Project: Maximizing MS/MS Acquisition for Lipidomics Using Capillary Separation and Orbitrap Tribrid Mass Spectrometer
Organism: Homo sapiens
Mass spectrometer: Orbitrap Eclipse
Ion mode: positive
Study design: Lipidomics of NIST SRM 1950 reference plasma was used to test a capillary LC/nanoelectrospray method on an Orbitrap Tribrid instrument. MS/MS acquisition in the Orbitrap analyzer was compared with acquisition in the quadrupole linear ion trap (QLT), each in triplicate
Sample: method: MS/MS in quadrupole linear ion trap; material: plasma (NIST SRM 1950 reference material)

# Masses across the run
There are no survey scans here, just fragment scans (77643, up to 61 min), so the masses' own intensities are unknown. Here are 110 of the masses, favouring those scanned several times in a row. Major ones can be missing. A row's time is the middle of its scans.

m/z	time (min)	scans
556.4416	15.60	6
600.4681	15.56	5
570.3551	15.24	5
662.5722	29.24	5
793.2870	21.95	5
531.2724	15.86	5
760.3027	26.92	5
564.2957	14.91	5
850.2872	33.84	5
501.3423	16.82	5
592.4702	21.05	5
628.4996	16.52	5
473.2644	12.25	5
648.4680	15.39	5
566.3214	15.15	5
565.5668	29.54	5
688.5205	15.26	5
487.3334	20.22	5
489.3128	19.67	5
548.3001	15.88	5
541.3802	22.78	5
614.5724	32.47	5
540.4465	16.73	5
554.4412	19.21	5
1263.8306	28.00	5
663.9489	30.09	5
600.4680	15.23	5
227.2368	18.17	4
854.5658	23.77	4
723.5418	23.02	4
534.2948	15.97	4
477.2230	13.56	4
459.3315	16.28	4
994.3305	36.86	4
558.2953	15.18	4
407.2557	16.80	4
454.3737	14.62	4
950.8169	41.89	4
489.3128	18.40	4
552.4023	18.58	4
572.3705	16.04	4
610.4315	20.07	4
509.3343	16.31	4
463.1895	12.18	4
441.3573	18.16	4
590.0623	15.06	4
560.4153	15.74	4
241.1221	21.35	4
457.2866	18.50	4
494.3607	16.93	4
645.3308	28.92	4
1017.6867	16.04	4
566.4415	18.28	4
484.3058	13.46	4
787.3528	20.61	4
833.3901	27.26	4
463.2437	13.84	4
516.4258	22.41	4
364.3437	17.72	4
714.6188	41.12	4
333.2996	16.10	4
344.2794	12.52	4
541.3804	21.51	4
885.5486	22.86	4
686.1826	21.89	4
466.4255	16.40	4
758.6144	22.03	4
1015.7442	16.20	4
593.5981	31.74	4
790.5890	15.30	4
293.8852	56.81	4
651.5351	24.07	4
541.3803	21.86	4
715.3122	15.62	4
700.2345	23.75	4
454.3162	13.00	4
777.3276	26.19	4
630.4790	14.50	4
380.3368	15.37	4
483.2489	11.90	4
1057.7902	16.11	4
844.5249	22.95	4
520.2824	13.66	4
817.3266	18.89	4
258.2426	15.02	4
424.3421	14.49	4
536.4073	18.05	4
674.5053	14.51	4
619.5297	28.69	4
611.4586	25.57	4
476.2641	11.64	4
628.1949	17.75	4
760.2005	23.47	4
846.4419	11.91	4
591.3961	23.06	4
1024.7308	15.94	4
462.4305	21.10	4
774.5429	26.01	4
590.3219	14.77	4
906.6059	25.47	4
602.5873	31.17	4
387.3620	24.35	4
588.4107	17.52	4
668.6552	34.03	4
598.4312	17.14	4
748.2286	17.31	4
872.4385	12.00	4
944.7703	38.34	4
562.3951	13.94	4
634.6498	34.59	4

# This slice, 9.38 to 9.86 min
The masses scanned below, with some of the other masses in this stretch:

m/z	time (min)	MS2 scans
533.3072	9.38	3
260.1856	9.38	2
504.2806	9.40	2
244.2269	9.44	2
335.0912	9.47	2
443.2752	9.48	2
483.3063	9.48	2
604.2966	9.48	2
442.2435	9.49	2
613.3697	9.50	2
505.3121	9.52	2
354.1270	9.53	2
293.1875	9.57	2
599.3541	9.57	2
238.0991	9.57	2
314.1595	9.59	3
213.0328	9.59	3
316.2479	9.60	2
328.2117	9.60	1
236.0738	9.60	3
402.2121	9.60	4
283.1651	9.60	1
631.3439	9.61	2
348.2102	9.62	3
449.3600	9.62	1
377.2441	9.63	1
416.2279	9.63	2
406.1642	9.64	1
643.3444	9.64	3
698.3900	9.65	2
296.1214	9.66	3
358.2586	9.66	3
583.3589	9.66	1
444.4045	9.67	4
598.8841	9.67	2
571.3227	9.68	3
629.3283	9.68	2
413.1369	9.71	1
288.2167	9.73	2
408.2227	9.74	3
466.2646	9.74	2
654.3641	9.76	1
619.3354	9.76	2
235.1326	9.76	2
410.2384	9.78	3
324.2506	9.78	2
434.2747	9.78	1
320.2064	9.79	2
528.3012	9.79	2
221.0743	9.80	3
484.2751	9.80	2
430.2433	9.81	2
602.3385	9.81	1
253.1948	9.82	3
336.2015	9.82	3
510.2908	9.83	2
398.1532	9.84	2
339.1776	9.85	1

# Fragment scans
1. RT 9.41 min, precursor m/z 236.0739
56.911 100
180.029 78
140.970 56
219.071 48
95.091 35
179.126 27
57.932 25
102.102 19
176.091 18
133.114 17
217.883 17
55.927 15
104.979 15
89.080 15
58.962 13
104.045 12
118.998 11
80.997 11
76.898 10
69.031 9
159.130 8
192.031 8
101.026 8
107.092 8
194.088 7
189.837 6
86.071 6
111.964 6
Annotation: Unassigned.

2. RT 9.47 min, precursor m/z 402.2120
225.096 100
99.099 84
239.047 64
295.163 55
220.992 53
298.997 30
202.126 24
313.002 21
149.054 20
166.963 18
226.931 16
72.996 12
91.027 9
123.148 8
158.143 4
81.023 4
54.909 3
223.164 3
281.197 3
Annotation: Reads as siloxane background ion. A better scan would help confirm this.

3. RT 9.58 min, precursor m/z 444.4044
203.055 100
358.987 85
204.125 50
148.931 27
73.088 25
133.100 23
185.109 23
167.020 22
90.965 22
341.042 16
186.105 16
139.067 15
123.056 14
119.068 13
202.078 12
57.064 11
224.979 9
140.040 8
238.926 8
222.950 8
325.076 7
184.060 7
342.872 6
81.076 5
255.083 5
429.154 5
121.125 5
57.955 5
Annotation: Ion formula probably C26H54NO4+. Some main peaks are unassigned, so the spectrum may be mixed.

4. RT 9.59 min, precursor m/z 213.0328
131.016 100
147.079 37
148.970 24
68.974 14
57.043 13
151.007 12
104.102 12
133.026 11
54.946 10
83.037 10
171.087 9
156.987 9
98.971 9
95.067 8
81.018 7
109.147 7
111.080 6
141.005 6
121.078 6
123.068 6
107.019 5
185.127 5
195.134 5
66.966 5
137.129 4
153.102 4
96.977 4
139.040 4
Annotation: Ion formula C8H9N2O3S+; adduct and structure open. A better scan would help confirm this.

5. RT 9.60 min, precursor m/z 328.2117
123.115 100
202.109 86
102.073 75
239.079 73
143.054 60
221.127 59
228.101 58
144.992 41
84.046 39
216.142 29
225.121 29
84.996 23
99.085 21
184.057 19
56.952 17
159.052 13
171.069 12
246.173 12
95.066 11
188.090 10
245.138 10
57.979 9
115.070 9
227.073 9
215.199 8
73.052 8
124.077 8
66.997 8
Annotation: Ion formula probably C17H30NO5+. Some main peaks are unassigned, so the spectrum may be mixed.

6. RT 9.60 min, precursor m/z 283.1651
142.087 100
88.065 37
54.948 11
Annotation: Ion formula probably C14H23N2O4+. A better scan would help confirm this.

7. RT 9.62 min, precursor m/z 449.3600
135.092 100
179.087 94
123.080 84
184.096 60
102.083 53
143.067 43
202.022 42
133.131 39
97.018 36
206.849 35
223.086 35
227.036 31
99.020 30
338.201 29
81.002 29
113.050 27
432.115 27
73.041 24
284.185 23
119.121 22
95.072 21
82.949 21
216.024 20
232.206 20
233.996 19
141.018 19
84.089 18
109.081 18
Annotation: No confident match or formula.

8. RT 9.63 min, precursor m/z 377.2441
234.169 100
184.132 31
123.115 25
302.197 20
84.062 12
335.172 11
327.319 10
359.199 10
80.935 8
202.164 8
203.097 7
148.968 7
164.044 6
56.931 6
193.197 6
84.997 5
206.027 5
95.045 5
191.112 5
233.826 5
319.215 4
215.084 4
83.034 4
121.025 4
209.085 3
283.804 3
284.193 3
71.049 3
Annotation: Tentative formulas, best first: C21H33N2O4+ 0.12.

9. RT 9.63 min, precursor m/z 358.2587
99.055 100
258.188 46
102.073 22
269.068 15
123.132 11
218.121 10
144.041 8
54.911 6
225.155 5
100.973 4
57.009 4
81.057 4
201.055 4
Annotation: Ion formula probably C19H36NO5+. A better scan would help confirm this. Some main peaks are unassigned, so the spectrum may be mixed.

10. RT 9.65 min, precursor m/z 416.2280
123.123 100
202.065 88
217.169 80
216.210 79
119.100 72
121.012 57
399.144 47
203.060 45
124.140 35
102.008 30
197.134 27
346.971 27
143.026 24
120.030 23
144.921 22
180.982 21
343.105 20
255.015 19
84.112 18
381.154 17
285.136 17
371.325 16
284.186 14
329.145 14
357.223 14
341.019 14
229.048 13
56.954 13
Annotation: Ion formula C20H34NO8+; adduct and structure open. A better scan would help confirm this. Some main peaks are unassigned, so the spectrum may be mixed.

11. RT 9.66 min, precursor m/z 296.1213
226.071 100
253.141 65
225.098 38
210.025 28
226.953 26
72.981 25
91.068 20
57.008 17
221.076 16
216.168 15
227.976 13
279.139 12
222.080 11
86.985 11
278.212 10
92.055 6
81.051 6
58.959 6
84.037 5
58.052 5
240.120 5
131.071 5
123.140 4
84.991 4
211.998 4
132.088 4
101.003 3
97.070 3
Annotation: Ion formula C17H18N3S+; adduct and structure open. A better scan would help confirm this. Some main peaks are unassigned, so the spectrum may be mixed.

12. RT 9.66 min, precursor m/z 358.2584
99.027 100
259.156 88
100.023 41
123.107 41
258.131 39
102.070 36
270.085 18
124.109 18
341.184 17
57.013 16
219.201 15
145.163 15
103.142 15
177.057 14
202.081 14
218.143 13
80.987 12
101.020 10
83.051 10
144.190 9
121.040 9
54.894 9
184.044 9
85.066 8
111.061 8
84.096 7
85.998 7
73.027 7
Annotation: Ion formula probably C19H36NO5+. A better scan would help confirm this. Some main peaks are unassigned, so the spectrum may be mixed.

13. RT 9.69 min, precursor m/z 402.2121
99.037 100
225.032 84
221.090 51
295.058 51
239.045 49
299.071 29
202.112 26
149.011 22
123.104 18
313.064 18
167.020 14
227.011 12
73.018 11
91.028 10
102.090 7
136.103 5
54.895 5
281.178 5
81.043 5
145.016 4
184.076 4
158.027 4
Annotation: Reads as siloxane background ion. A better scan would help confirm this.

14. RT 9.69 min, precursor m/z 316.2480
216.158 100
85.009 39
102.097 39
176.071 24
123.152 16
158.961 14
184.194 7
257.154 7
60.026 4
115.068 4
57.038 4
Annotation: Ion formula probably C17H34NO4+.

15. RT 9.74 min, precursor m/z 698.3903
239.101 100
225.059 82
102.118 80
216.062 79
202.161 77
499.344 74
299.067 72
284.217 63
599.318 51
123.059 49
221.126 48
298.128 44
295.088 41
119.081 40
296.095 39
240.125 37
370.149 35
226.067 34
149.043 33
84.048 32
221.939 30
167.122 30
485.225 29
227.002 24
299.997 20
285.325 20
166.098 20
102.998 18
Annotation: Reads as siloxane background ion. A better scan would help confirm this.

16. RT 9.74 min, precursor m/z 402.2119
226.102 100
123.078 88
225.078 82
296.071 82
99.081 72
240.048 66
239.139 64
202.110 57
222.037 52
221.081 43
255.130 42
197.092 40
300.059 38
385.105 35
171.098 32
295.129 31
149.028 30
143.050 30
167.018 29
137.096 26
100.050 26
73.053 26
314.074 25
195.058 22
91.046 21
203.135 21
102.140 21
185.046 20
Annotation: Reads as siloxane background ion. A better scan would help confirm this.

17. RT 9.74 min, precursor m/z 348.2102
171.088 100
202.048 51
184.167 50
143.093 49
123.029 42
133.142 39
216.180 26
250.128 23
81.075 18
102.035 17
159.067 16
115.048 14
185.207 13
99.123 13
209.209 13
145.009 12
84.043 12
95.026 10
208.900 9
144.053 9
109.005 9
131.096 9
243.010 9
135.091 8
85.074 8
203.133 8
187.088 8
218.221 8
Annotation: Unknown.

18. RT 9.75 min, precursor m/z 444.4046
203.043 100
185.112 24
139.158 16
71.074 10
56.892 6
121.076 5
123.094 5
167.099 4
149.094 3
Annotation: Ion formula probably C26H54NO4+. Some main peaks are unassigned, so the spectrum may be mixed.

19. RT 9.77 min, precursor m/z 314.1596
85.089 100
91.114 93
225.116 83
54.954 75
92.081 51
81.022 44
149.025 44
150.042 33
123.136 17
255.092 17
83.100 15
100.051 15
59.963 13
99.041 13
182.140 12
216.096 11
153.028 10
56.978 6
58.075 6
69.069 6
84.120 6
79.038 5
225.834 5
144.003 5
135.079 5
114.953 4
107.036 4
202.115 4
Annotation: Ion formula probably C15H24NO6+.

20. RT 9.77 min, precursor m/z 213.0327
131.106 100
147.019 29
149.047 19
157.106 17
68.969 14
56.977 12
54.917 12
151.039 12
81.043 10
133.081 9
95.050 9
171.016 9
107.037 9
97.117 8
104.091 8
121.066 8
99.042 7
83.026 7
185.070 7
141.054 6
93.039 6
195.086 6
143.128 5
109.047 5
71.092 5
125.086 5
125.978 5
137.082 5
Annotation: Ion formula C8H9N2O3S+; adduct and structure open. A better scan would help confirm this.

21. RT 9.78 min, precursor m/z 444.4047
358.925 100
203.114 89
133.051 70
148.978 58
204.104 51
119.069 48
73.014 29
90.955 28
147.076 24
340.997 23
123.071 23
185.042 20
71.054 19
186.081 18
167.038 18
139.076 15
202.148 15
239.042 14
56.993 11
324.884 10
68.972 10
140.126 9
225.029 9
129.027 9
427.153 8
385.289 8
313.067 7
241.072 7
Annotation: Ion formula probably C26H54NO4+. Some main peaks are unassigned, so the spectrum may be mixed.

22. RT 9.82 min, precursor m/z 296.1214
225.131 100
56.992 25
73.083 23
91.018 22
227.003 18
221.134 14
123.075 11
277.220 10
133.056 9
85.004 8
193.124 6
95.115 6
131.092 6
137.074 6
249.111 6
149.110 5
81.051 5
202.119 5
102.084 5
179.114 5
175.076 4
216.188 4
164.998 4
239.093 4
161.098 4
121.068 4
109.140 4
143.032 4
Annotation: Ion formula C17H18N3S+; adduct and structure open. A better scan would help confirm this. Some main peaks are unassigned, so the spectrum may be mixed.

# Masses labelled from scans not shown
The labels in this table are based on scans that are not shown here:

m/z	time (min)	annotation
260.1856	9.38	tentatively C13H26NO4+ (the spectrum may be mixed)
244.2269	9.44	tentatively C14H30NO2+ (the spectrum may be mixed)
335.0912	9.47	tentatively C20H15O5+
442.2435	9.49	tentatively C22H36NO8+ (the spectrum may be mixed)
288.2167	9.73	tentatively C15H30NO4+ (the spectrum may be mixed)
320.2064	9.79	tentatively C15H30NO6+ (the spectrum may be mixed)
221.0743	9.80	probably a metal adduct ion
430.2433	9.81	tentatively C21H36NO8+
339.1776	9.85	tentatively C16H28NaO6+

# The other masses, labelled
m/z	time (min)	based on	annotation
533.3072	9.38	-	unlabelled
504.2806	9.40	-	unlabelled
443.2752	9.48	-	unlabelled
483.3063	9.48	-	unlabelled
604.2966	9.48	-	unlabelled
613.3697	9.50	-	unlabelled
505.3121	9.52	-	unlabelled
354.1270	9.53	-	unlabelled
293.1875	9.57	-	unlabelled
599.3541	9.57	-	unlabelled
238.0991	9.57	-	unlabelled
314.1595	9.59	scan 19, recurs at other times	tentatively C15H24NO6+ (perhaps background, or a peak's tail)
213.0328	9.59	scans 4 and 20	probably C8H9N2O3S+
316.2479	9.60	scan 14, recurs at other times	tentatively C17H34NO4+ (perhaps background, or a peak's tail)
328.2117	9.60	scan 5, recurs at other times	tentatively C17H30NO5+ (the spectrum may be mixed) (perhaps background, or a peak's tail)
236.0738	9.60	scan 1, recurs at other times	unlabelled (perhaps background, or a peak's tail)
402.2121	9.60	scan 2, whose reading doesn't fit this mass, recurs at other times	unlabelled (perhaps background, or a peak's tail)
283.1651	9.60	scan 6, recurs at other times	tentatively C14H23N2O4+ (perhaps background, or a peak's tail)
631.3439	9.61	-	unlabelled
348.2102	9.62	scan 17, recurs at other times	unlabelled (perhaps background, or a peak's tail)
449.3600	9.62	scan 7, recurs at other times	unlabelled (perhaps background, or a peak's tail)
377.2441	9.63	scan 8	unlabelled
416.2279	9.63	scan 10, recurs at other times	probably C20H34NO8+ (the spectrum may be mixed) (perhaps background, or a peak's tail)
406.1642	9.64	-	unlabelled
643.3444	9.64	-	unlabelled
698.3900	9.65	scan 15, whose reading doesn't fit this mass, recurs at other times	unlabelled (perhaps background, or a peak's tail)
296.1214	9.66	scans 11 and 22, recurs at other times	probably C17H18N3S+ (the spectrum may be mixed) (perhaps background, or a peak's tail)
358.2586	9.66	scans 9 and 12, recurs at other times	tentatively C19H36NO5+ (the spectrum may be mixed) (perhaps background, or a peak's tail)
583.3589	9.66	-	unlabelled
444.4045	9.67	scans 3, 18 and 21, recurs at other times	tentatively C26H54NO4+ (the spectrum may be mixed) (perhaps background, or a peak's tail)
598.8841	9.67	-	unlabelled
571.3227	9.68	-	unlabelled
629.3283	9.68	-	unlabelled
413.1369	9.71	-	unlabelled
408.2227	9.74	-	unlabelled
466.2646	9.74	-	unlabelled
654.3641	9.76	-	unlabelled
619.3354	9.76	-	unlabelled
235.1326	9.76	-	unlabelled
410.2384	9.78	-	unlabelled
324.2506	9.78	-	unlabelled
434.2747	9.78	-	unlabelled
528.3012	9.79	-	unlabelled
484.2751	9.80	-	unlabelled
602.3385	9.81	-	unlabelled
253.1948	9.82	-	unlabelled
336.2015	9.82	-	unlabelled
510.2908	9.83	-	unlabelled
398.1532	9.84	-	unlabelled